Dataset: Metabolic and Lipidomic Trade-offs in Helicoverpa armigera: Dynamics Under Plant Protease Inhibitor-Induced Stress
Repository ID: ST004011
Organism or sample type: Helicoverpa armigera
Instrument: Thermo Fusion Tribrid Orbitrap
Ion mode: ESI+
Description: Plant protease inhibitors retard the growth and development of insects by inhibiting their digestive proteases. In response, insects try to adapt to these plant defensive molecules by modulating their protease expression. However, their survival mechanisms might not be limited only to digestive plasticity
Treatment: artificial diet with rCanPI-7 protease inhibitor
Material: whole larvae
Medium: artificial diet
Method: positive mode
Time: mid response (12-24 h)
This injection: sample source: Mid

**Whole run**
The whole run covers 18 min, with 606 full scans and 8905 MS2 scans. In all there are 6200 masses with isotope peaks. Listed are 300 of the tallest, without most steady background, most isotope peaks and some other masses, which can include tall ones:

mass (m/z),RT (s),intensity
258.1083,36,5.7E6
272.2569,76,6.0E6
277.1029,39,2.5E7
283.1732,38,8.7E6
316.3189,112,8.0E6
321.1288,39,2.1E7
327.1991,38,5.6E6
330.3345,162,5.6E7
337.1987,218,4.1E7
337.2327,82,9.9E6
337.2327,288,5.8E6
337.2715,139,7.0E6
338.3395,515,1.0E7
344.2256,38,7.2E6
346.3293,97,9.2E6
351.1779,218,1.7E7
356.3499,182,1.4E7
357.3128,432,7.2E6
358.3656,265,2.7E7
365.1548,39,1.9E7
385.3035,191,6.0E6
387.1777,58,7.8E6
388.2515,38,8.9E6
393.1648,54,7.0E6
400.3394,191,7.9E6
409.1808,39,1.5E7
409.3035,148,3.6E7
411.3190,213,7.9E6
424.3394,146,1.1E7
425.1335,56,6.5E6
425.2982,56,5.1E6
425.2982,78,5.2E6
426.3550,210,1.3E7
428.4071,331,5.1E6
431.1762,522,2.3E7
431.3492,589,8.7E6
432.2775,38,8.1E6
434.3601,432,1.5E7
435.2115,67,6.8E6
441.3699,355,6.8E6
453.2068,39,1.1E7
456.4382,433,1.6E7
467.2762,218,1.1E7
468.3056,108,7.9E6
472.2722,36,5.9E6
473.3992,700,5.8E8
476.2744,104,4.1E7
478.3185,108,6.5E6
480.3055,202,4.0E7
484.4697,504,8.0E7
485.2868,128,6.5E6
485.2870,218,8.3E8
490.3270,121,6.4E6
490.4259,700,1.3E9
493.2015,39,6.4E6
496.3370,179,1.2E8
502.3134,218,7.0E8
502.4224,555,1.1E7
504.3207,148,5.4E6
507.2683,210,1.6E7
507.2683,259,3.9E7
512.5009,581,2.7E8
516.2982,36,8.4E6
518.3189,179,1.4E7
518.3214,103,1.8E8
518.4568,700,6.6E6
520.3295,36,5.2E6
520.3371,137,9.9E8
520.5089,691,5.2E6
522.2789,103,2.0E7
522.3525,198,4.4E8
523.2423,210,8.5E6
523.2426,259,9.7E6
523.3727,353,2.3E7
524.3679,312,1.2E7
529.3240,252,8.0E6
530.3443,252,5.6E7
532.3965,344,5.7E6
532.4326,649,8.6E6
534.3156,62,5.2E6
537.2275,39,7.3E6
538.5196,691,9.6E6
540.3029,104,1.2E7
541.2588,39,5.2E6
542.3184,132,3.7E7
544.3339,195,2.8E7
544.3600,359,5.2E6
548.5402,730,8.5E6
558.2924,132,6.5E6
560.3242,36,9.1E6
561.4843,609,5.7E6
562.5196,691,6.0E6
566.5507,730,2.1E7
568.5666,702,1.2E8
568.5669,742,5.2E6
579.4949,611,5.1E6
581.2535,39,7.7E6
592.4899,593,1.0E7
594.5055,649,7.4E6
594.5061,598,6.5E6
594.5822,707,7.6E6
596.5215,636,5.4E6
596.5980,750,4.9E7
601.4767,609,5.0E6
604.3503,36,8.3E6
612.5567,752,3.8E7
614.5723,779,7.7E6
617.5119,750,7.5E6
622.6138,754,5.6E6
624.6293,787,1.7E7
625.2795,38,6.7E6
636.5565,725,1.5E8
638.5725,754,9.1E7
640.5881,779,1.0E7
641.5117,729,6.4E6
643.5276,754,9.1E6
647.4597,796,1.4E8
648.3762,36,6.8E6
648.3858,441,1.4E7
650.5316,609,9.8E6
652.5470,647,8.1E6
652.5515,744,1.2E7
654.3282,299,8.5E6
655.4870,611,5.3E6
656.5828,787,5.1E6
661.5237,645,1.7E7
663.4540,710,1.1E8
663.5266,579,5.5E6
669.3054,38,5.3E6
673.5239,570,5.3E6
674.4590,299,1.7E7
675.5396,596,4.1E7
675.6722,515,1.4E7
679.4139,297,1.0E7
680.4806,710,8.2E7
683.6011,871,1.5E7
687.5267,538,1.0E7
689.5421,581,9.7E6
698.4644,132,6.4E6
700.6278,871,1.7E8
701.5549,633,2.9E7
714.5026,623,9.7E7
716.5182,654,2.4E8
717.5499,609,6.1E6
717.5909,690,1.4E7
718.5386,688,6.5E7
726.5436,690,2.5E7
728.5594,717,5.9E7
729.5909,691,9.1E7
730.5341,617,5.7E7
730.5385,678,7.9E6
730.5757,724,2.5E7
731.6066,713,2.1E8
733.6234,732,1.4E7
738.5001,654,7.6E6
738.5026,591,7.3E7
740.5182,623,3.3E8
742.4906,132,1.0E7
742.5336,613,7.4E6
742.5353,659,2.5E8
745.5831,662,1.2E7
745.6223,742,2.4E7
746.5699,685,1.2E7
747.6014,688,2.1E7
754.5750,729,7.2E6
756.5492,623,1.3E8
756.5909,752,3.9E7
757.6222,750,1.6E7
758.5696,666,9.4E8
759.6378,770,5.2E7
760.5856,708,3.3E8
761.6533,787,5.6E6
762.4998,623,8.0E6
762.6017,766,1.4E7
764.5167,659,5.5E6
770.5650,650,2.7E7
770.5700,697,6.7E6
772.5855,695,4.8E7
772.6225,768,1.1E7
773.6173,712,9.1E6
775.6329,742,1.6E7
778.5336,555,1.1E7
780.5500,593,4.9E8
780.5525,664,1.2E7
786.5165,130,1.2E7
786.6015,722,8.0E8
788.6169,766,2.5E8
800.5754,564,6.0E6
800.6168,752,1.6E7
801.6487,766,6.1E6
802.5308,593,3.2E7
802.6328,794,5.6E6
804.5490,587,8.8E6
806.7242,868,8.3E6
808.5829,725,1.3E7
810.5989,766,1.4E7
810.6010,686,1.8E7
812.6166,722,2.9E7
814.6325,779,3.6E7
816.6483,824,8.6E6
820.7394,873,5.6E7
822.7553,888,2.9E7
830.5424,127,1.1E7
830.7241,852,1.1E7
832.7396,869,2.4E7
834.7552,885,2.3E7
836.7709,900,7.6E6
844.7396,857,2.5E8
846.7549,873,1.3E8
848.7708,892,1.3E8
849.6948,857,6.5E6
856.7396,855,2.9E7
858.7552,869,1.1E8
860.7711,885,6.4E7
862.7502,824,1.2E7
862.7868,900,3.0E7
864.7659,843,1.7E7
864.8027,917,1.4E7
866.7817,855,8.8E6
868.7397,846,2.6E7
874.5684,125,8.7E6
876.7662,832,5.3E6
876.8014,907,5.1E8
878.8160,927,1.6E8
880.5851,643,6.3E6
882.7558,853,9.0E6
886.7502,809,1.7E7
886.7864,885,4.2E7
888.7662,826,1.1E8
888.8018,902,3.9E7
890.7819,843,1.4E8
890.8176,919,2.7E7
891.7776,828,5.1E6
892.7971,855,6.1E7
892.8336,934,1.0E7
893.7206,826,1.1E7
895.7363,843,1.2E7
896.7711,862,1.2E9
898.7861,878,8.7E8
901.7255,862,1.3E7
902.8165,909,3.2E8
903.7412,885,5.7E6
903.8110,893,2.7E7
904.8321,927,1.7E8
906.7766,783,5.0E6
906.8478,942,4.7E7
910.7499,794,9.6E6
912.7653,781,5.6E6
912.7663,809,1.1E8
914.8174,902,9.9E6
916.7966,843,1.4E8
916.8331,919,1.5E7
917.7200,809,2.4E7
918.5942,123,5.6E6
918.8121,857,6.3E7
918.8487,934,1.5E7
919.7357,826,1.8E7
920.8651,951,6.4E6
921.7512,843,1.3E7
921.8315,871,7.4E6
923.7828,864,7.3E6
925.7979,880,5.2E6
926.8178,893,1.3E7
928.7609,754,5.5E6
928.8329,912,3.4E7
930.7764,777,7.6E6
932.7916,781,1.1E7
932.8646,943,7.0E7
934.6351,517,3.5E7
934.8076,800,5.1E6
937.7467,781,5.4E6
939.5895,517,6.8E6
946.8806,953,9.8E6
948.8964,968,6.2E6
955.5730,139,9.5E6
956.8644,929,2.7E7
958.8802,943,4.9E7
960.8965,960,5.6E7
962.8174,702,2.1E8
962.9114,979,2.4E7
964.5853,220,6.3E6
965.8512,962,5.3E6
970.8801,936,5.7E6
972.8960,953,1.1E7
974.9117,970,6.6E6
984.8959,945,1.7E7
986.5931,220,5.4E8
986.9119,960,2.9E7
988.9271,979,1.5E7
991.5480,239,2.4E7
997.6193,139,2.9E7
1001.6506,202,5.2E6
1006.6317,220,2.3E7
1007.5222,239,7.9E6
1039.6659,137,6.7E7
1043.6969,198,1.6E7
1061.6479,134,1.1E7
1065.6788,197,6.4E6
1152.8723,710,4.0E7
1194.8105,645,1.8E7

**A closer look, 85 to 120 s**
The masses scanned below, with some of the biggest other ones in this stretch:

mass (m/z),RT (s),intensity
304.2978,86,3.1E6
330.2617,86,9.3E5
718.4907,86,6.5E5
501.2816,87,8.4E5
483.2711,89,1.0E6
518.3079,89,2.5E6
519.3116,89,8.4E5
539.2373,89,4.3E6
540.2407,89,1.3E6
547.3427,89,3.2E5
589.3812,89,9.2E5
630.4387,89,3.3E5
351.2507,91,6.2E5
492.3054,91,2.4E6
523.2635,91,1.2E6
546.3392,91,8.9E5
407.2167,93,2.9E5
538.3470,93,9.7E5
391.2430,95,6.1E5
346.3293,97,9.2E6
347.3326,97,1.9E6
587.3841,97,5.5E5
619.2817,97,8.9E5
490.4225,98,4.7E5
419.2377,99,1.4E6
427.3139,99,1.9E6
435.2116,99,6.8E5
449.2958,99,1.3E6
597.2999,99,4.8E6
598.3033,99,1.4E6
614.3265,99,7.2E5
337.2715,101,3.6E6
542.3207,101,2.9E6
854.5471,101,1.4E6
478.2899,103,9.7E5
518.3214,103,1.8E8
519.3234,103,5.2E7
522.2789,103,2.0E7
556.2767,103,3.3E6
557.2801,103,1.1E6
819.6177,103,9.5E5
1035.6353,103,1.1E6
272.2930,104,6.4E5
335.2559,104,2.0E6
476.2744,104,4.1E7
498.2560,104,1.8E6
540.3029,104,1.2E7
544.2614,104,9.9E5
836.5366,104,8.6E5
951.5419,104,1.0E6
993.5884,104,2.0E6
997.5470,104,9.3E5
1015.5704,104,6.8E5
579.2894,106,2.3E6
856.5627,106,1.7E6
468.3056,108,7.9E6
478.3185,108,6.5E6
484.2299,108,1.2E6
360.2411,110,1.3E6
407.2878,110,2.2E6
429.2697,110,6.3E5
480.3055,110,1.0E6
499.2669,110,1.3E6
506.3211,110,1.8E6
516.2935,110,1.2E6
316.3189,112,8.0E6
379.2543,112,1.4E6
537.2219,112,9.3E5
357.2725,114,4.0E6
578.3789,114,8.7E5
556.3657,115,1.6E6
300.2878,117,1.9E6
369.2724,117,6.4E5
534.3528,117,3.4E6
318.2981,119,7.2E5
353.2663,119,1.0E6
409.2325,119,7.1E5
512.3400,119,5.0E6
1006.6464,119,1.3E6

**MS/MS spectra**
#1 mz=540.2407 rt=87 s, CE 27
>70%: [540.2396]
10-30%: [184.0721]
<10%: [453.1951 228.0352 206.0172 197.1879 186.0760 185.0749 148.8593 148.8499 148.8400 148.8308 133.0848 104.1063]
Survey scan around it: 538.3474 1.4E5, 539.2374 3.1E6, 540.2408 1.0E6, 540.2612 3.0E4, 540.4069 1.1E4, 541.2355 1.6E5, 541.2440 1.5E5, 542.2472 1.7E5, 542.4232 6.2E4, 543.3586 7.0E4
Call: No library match. Formula: undetermined. Fragments with one fitting formula: 104.1063 C5H14NO+.

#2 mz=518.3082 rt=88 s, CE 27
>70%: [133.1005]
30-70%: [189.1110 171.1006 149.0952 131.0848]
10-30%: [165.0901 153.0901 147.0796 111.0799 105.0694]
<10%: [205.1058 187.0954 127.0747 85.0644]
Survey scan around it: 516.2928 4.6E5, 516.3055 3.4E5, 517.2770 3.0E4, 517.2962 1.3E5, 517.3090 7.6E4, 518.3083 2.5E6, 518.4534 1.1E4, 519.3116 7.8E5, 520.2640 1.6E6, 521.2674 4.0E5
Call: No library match. Formula candidates: C27H45NNaO7+ 0.18; C29H44NO7+ 0.09. Fragments with one fitting formula: 133.1005 C10H13+, 131.0848 C10H11+, 105.0694 C8H9+.

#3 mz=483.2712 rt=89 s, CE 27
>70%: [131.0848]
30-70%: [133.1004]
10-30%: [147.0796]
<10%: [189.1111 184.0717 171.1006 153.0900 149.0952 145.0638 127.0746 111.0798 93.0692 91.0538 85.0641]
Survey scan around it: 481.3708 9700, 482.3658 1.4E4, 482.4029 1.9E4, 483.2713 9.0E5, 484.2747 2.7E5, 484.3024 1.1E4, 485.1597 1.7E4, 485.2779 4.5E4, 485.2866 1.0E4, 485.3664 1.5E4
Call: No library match. Formula candidates: C22H44O9P+ 0.31; C24H39N2O8+ 0.11; C29H39O6+ 0.08. Fragments with one fitting formula: 133.1004 C10H13+, 131.0848 C10H11+, 91.0538 C7H7+.

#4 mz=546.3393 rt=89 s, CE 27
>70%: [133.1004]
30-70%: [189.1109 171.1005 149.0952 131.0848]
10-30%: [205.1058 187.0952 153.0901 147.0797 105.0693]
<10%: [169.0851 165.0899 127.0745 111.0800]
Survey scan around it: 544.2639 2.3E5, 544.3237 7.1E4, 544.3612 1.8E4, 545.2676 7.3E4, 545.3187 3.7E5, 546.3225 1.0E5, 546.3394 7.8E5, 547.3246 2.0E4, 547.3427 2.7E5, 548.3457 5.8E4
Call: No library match. Formula candidates: C31H48NO7+ 0.17. Fragments with one fitting formula: 133.1004 C10H13+, 131.0848 C10H11+, 105.0693 C8H9+.

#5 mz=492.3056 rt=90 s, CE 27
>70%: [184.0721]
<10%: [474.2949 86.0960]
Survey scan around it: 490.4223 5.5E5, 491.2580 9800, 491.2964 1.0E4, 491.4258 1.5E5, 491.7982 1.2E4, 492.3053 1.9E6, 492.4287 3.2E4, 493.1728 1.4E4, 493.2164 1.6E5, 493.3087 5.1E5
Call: Likely the lipid LPC 16:2 (C24H46NO7P, [M+H]+). Another ion of the same compound would help confirm this.
Annotated peaks: 184.0721: C5H15NO4P+

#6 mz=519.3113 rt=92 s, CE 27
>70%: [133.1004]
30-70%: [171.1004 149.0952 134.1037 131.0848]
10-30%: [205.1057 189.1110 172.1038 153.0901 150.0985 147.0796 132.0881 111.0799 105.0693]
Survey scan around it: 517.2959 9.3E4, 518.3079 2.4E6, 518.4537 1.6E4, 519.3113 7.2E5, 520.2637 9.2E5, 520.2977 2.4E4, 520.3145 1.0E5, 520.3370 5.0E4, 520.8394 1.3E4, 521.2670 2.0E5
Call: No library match. Formula: undetermined. Fragments with one fitting formula: 133.1004 C10H13+, 131.0848 C10H11+, 105.0693 C8H9+.

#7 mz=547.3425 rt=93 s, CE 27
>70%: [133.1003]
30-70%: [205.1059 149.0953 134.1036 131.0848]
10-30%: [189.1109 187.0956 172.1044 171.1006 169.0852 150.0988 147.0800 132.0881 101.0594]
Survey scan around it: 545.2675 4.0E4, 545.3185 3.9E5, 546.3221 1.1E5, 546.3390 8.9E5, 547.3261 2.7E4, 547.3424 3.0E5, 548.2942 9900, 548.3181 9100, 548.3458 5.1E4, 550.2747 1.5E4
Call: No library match. Formula: undetermined. Fragments with one fitting formula: 133.1003 C10H13+, 131.0848 C10H11+.

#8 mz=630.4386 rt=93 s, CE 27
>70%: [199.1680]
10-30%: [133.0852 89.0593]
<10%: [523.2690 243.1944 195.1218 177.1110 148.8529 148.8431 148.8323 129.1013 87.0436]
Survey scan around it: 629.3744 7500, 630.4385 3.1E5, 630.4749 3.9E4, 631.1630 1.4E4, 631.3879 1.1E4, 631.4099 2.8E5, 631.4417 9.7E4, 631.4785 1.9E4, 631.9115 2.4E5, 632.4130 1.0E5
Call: [M+NH4]+ of C30H60O12, probably CCCCCCCCCC(=O)OCCOCCOCCOCCOCCOCCOCCOCCOCCOCCO.
Annotated peaks: 199.1680: C12H23O2+ (*CCOC(=O)CCCCCCCCC) | 133.0852: C6H13O3+ (*CCOCCOCCO) | 89.0593: C4H9O2+ (*CCOCCO)
Possible structures for C30H60O12 [M+NH4]+ (probability): CCCCCCCCCC(=O)OCCOCCOCCOCCOCCOCCOCCOCCOCCOCCO, p=0.74 | other, p=0.26

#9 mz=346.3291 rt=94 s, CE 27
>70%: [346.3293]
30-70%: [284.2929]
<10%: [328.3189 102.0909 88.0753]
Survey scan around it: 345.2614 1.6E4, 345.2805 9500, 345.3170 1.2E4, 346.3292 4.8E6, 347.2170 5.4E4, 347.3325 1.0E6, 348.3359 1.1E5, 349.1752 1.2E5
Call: [M+H]+ of C20H43NO3; a weak lead is 2-[2-(2-hydroxyethoxy)ethyl-tetradecylamino]ethanol, CCCCCCCCCCCCCCN(CCO)CCOCCO or something close to it.
Annotated peaks: 346.3293: precursor | 328.3189: C20H42NO2+ loss of H2O | 284.2929: C18H38NO+ loss of C2H6O2 | 102.0909: C5H12NO+ | 88.0753: C4H10NO+

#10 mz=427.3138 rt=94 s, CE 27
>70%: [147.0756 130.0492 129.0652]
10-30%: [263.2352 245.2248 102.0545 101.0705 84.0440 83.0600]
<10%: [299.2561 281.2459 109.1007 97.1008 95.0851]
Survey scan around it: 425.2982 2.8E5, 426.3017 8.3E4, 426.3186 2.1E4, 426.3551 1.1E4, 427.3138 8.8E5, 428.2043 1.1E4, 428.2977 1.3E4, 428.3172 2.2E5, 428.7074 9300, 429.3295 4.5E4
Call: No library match. Formula: undetermined. Fragments with one fitting formula: 130.0492 C5H8NO3+, 109.1007 C8H13+, 102.0545 C4H8NO2+, 101.0705 C4H9N2O+, 97.1008 C7H13+, 95.0851 C7H11+, 84.0440 C4H6NO+, 83.0600 C4H7N2+.

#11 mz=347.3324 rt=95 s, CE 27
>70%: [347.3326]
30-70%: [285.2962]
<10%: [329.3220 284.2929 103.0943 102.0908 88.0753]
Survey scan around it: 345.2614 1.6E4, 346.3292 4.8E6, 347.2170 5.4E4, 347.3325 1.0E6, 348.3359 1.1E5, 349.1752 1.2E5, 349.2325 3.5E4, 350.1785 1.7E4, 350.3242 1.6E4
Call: Best ion formula, uncertain: C20H44NO3+. The selected precursor is its M+1 isotope peak.

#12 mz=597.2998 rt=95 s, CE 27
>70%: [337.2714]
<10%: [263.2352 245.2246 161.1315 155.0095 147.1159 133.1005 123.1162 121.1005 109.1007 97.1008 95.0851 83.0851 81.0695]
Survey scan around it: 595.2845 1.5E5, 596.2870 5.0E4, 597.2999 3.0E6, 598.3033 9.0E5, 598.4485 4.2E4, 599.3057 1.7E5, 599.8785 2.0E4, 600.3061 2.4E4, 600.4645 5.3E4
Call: Likely the lipid LPI 18:2 (C27H49O12P, [M+H]+).
Annotated peaks: 337.2714: C21H37O3+ | 95.0851: C7H11+

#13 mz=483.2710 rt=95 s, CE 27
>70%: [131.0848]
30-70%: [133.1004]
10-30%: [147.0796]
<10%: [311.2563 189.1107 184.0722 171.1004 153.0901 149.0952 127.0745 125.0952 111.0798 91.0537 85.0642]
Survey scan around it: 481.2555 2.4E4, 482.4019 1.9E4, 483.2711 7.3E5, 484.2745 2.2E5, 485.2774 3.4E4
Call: Best ion formula, uncertain: C22H44O9P+. The call may need more than this one scan.
Annotated peaks: 171.1004: C9H15O3+ | 153.0901: C9H13O2+ | 149.0952: C10H13O+ | 147.0796: C10H11O+ | 133.1004: C10H13+ | 131.0848: C10H11+ | 111.0798: C7H11O+ | 91.0537: C7H7+

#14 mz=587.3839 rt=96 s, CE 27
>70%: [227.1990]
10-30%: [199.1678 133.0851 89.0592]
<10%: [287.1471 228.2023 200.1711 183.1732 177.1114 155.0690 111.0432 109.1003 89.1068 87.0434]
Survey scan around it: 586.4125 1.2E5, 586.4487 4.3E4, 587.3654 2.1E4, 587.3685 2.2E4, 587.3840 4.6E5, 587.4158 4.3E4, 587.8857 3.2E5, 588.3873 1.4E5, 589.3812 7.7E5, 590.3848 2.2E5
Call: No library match. Formula: undetermined. Fragments with one fitting formula: 89.1068 C4H13N2+, 89.0592 C4H9O2+.

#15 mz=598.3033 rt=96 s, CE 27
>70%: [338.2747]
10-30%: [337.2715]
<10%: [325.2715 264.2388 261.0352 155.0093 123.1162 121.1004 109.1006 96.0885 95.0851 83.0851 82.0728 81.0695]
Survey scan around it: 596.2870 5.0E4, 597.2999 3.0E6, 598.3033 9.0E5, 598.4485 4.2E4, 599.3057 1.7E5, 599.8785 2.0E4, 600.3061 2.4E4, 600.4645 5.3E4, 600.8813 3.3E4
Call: Ion formula C27H50O12P+; adduct and structure open. The selected precursor is its M+1 isotope peak.

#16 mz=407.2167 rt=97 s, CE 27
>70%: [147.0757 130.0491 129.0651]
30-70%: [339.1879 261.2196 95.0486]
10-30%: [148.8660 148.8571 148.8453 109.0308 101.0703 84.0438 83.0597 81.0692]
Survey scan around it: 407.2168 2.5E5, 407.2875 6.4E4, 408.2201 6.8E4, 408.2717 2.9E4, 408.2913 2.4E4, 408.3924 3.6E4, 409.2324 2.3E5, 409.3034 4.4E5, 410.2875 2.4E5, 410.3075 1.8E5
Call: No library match. Formula candidates: C21H31N2O6+ 0.23. Fragments with one fitting formula: 130.0491 C5H8NO3+, 101.0703 C4H9N2O+, 84.0438 C4H6NO+.

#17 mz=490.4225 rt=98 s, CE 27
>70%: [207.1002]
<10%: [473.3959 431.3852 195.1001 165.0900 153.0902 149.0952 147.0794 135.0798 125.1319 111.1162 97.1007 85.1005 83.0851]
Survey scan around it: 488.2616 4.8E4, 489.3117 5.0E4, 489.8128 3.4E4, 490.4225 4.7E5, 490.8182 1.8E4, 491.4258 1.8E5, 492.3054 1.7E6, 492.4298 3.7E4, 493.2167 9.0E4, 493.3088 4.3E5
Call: Level 3: C31H52O3 | [M+NH4]+ | alpha-TOCHOPHERYL ACETATE or isomer | c1(C)c(C)c2c(c(C)c1OC(C)=O)CCC(C)(CCCC(C)CCCC(C)CCCC(C)C)O2 Chain, branch and double-bond positions are not determined.
Annotated peaks: 431.3852: C29H51O2+ loss of C2H5NO | 207.1002: C12H15O3+ | 195.1001: C11H15O3+ | 165.0900: C10H13O2+ | 153.0902: C9H13O2+ | 149.0952: C10H13O+ | 147.0794: C10H11O+ | 135.0798: C9H11O+ | 125.1319: C9H17+ | 111.1162: C8H15+ | 97.1007: C7H13+ | 85.1005: C6H13+ | 83.0851: C6H11+

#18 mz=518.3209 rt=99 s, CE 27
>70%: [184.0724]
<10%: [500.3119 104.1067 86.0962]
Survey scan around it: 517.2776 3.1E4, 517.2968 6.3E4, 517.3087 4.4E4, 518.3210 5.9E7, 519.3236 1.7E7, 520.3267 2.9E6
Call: A weak lead: LPC 18:3, C26H48NO7P, [M+H]+. Another ion of the same compound would help confirm this.
Annotated peaks: 184.0724: C5H15NO4P+

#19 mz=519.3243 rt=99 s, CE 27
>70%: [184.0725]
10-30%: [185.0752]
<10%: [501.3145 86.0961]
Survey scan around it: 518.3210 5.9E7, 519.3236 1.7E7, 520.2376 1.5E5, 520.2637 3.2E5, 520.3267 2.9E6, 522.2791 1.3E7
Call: Best ion formula, uncertain: C26H49NO7P+. The selected precursor is its M+1 isotope peak.

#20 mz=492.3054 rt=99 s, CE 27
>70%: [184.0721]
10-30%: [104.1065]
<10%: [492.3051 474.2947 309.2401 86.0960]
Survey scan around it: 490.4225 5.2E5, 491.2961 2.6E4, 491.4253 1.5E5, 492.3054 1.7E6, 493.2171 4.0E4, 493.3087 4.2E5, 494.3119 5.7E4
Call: A weak lead: LPC 16:2, C24H46NO7P, [M+H]+. A better scan would help confirm this.
Annotated peaks: 492.3051: precursor | 474.2947: C24H45NO6P+ loss of H2O | 184.0721: C5H15NO4P+ | 104.1065: C5H14NO+

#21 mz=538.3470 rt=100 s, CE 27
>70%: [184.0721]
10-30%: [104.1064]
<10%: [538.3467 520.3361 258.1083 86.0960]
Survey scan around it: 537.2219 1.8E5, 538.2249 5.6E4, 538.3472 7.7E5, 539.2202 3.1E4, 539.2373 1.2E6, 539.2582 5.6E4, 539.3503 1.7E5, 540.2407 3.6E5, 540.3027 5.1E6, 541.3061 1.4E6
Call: C26H53NO8P+; most likely C26H52NO8P as [M+H]+. No structure assigned.
Annotated peaks: 538.3467: precursor | 520.3361: C26H51NO7P+ loss of H2O | 184.0721: C5H15NO4P+ | 104.1064: C5H14NO+

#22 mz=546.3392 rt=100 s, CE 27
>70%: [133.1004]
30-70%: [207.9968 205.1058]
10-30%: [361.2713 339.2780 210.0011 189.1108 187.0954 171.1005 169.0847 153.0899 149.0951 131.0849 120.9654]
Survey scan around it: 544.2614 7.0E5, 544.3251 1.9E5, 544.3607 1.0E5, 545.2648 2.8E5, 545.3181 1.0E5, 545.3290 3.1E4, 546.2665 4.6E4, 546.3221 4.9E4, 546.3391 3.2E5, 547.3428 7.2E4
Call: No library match. Formula candidates: C24H53NO10P+ 0.15. Fragments with one fitting formula: 133.1004 C10H13+, 131.0849 C10H11+.

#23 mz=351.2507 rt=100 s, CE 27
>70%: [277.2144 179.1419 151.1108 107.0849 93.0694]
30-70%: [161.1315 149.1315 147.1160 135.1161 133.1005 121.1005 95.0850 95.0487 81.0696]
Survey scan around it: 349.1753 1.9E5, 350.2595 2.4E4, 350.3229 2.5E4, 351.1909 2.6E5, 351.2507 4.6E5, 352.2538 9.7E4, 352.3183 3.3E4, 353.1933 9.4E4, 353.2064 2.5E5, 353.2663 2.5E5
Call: Ion formula C21H35O4+; adduct and structure open.
Annotated peaks: 277.2144: C18H29O2+ loss of C3H6O2 | 179.1419: C12H19O+ | 161.1315: C12H17+ | 151.1108: C10H15O+ | 149.1315: C11H17+ | 147.1160: C11H15+ | 135.1161: C10H15+ | 133.1005: C10H13+ | 121.1005: C9H13+ | 107.0849: C8H11+ | 95.0850: C7H11+ | 95.0487: C6H7O+ | 93.0694: C7H9+ | 81.0696: C6H9+

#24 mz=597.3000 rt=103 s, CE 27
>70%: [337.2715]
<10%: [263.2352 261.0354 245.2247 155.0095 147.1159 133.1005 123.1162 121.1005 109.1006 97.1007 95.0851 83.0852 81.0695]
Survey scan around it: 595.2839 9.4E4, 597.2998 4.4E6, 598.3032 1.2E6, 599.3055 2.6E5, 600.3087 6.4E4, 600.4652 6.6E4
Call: Likely the lipid LPI 18:2 (C27H49O12P, [M+H]+).
Annotated peaks: 337.2715: C21H37O3+ | 95.0851: C7H11+

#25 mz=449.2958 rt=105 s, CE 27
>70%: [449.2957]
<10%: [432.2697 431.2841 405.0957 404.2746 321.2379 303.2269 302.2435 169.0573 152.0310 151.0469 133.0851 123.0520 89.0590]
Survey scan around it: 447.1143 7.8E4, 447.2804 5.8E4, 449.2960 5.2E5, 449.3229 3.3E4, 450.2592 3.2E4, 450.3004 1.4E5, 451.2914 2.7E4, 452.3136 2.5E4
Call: C23H42N2NaO5+; most likely C23H42N2O5 as [M+Na]+. No structure assigned.
Annotated peaks: 449.2957: precursor | 432.2697: C23H39NNaO5+ loss of NH3 | 431.2841: C23H40N2NaO4+ loss of H2O | 404.2746: C22H39NNaO4+ loss of CH3NO | 169.0573: C5H10N2NaO3+ | 152.0310: C5H7NNaO3+ | 151.0469: C5H8N2NaO2+ | 123.0520: C4H8N2NaO+
Possible structures for C23H42N2O5 [M+Na]+ (probability): CCCCCCCCCC(=O)CCCCCCCC(=O)NC(CCC(N)=O)C(=O)O (in silico), p=0.04 | CCCCCCCC(=O)CCCCCCCCCC(=O)NC(CCC(N)=O)C(=O)O (in silico), p=0.03 | CCCCCCCCC(=O)CCCCCCCCC(=O)NC(CCC(N)=O)C(=O)O (in silico), p=0.03 | other, p=0.90

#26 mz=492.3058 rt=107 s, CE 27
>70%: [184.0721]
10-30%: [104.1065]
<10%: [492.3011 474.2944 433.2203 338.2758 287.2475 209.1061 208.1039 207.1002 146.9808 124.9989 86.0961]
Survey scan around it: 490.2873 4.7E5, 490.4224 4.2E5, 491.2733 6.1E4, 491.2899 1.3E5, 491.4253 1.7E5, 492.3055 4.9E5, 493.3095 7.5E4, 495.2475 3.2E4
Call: LPC 16:2, C24H46NO7P, [M+H]+; lysophosphatidylcholine by its class-specific fragments.
Annotated peaks: 492.3011: precursor | 474.2944: C24H45NO6P+ loss of H2O | 184.0721: C5H15NO4P+ | 104.1065: C5H14NO+

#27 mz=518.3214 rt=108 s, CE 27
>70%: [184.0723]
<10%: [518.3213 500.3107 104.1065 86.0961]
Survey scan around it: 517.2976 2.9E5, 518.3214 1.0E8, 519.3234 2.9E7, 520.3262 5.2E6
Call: C26H49NO7P+; most likely C26H48NO7P as [M+H]+. No structure assigned. Likely class: Glycerophospholipids.
Annotated peaks: 518.3213: precursor | 184.0723: C5H15NO4P+ | 104.1065: C5H14NO+

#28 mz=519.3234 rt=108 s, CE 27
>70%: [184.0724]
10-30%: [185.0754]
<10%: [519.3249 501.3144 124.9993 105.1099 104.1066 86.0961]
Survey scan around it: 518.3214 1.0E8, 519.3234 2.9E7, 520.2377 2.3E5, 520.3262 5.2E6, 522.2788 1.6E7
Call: Likely the lipid LPC 18:3 (C26H48NO7P, [M+H]+). The selected precursor is its M+1 isotope peak.

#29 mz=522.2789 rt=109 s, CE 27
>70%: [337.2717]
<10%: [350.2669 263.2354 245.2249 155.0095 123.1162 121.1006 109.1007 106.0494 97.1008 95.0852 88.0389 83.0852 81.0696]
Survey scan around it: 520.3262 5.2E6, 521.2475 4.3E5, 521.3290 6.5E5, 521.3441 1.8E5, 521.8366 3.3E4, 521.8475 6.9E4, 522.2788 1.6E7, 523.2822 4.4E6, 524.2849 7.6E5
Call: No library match. Formula candidates: C24H45NO9P+ 0.19. Fragments with one fitting formula: 88.0389 C3H6NO2+.

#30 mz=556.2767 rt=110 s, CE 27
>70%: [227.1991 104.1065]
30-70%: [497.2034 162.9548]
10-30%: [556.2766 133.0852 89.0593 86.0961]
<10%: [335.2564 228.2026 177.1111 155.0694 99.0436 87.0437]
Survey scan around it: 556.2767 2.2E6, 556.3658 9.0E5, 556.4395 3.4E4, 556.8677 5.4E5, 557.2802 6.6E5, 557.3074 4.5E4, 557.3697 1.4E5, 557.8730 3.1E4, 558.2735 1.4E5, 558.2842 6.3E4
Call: Comes out with scan 18, and together they fit one molecule, C26H48NO7P, as [M+H]+ there and [M+K]+ here. A weak lead: LPC 18:3, C26H48NO7P, [M+K]+. A better scan would help confirm this.
Annotated peaks: 556.2766: precursor | 497.2034: C23H39KO7P+ loss of C3H9N | 335.2564: C21H35O3+ | 227.1991: C14H27O2+ | 162.9548: C2H5KO4P+ | 104.1065: C5H14NO+ | 99.0436: C5H7O2+ | 87.0437: C4H7O2+ | 86.0961: C5H12N+

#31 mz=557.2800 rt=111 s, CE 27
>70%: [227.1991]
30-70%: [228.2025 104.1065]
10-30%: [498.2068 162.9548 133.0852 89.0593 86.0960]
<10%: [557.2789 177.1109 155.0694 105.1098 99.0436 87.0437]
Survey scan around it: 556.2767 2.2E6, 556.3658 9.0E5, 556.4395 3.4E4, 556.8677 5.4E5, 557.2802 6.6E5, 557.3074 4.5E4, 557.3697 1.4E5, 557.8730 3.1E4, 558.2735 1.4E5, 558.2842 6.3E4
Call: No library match. Formula: undetermined. Fragments with one fitting formula: 104.1065 C5H14NO+, 89.0593 C4H9O2+, 87.0437 C4H7O2+, 86.0960 C5H12N+. The spectrum may be mixed.

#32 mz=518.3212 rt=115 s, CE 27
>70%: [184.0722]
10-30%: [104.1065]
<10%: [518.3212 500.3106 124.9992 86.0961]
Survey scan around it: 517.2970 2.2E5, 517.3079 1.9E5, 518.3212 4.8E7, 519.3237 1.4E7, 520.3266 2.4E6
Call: Level 3: LPC 18:3 | C26H48NO7P | [M+H]+.
Annotated peaks: 518.3212: precursor | 500.3106: C26H47NO6P+ loss of H2O | 184.0722: C5H15NO4P+ | 104.1065: C5H14NO+

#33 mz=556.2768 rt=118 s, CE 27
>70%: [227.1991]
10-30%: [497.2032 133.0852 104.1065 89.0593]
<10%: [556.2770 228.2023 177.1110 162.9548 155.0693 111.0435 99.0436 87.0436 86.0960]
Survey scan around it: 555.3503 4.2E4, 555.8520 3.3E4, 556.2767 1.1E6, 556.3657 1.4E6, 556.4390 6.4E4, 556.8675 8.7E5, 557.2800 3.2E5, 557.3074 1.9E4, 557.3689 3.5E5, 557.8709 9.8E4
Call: Comes out with scan 32, and the two masses fit one molecule, C26H48NO7P, as [M+H]+ there and [M+K]+ here. A weak lead: LPC 18:3, C26H48NO7P, [M+K]+. A better scan would help confirm this. The spectrum may be mixed.
Annotated peaks: 556.2770: precursor | 497.2032: C23H39KO7P+ loss of C3H9N | 227.1991: C14H27O2+ | 162.9548: C2H5KO4P+ | 104.1065: C5H14NO+ | 87.0436: C4H7O2+ | 86.0960: C5H12N+

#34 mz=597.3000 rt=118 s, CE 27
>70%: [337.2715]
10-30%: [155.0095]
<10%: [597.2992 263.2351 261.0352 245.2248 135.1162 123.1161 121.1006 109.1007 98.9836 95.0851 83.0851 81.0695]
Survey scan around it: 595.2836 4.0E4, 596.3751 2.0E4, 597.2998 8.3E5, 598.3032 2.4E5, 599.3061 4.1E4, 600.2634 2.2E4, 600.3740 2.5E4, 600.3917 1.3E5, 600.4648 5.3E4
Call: Likely the lipid LPI 18:2 (C27H49O12P, [M+H]+).
Annotated peaks: 597.2992: precursor | 337.2715: C21H37O3+ | 263.2351: C18H31O+ | 155.0095: C3H8O5P+ | 109.1007: C8H13+ | 95.0851: C7H11+ | 81.0695: C6H9+

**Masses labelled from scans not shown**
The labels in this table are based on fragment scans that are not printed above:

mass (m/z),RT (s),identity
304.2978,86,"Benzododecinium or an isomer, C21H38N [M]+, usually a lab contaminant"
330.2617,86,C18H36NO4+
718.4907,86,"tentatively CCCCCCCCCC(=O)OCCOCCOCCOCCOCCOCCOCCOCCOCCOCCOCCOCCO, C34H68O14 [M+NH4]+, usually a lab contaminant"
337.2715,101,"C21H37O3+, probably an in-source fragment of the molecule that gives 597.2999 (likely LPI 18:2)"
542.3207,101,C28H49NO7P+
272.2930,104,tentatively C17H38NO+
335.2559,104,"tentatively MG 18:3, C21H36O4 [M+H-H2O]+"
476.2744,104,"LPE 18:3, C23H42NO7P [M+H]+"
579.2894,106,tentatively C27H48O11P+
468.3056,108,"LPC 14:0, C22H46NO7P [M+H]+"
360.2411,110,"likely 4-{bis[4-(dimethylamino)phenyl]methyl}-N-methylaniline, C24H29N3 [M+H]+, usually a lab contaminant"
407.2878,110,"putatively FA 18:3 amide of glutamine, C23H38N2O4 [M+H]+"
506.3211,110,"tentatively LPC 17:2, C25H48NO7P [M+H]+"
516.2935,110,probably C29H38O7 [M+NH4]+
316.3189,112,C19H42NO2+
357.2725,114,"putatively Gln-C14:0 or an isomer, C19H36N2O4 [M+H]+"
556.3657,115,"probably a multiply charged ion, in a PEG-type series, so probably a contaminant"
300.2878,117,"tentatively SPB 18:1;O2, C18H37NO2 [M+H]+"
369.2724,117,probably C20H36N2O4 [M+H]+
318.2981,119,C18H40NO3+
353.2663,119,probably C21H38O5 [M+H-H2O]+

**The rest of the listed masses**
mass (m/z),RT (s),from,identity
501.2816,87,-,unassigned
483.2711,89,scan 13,tentatively C22H44O9P+
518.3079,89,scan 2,unassigned
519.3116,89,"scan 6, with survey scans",probably an isotope peak of 518.3079
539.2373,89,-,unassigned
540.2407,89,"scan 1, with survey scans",probably an isotope peak of 539.2373
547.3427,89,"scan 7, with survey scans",probably an isotope peak of 546.3392
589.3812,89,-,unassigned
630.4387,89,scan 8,"likely CCCCCCCCCC(=O)OCCOCCOCCOCCOCCOCCOCCOCCOCCOCCO, C30H60O12 [M+NH4]+, usually a lab contaminant"
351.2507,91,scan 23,C21H35O4+
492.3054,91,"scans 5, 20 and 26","likely LPC 16:2, C24H46NO7P [M+H]+"
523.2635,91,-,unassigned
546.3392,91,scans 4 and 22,unassigned
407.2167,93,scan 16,unassigned
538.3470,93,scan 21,probably C26H52NO8P [M+H]+
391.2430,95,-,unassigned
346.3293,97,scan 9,"tentatively 2-[2-(2-hydroxyethoxy)ethyl-tetradecylamino]ethanol or an isomer, C20H43NO3 [M+H]+, usually a lab contaminant"
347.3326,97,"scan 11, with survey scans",probably an isotope peak of 346.3293
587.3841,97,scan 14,unassigned
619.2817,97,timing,probably [M+Na]+ of the molecule that gives 597.2999 (likely LPI 18:2)
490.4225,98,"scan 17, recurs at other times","tentatively alpha-TOCHOPHERYL ACETATE or an isomer, C31H52O3 [M+NH4]+ (perhaps background, or a peak's tail)"
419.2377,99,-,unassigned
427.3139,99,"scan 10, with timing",probably [M+H]+ of the molecule that gives 449.2958 (C23H42N2O5)
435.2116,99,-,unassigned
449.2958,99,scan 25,probably C23H42N2O5 [M+Na]+
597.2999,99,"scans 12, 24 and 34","likely LPI 18:2, C27H49O12P [M+H]+"
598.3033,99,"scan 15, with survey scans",probably an isotope peak of 597.2999
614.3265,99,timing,probably [M+NH4]+ of the molecule that gives 597.2999 (likely LPI 18:2)
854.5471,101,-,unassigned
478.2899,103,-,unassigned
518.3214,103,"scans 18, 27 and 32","LPC 18:3, C26H48NO7P [M+H]+"
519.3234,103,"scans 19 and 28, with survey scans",probably an isotope peak of 518.3214
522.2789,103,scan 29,unassigned
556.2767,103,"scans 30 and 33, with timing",probably [M+K]+ of the molecule that gives 518.3214 (LPC 18:3)
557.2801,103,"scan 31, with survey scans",probably an isotope peak of 556.2767
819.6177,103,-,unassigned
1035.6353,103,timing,probably [2M+H]+ of the molecule that gives 518.3214 (LPC 18:3)
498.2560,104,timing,probably [M+Na]+ of the molecule that gives 476.2744 (LPE 18:3)
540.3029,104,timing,probably [M+Na]+ of the molecule that gives 518.3214 (LPC 18:3)
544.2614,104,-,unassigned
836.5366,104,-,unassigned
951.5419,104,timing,probably [2M+H]+ of the molecule that gives 476.2744 (LPE 18:3)
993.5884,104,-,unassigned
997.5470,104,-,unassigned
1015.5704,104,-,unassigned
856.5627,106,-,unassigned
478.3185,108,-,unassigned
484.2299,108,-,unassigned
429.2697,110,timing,probably [M+Na]+ of the molecule that gives 407.2878 (putatively FA 18:3 amide of glutamine)
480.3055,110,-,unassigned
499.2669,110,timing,probably [M+H]+ of the molecule that gives 516.2935 (C29H38O7)
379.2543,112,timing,probably [M+Na]+ of the molecule that gives 357.2725 (putatively Gln-C14:0 or an isomer)
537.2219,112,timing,probably [M+K]+ of the molecule that gives 516.2935 (C29H38O7)
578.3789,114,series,"probably an ethoxylated polymer, one of a series 44.026 Da apart in neutral mass"
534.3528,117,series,"probably an ethoxylated polymer, one of a series 44.026 Da apart in neutral mass"
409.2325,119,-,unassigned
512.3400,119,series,"probably an ethoxylated polymer, one of a series 44.026 Da apart in neutral mass"
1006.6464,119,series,"probably an ethoxylated polymer, one of a series 44.026 Da apart in neutral mass"

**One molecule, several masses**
- At 99 s, 4 masses probably come from one molecule, likely LPI 18:2 (C27H49O12P): 597.2999 [M+H]+, 619.2817 [M+Na]+, 614.3265 [M+NH4]+ and 337.2715 fragment.
- At 99 s, 2 masses probably come from one molecule, C23H42N2O5: 449.2958 [M+Na]+ and 427.3139 [M+H]+.
- At 103 s, 4 masses probably come from one molecule, LPC 18:3 (C26H48NO7P): 518.3214 [M+H]+, 540.3029 [M+Na]+, 556.2767 [M+K]+ and 1035.6353 [2M+H]+.
- At 104 s, 3 masses probably come from one molecule, LPE 18:3 (C23H42NO7P): 476.2744 [M+H]+, 498.2560 [M+Na]+ and 951.5419 [2M+H]+.
- At 110 s, 2 masses probably come from one molecule, putatively FA 18:3 amide of glutamine (C23H38N2O4): 407.2878 [M+H]+ and 429.2697 [M+Na]+.
- At 110 s, 3 masses probably come from one molecule, C29H38O7: 516.2935 [M+NH4]+, 499.2669 [M+H]+ and 537.2219 [M+K]+.
- At 114 s, 2 masses probably come from one molecule, putatively Gln-C14:0 or an isomer (C19H36N2O4): 357.2725 [M+H]+ and 379.2543 [M+Na]+.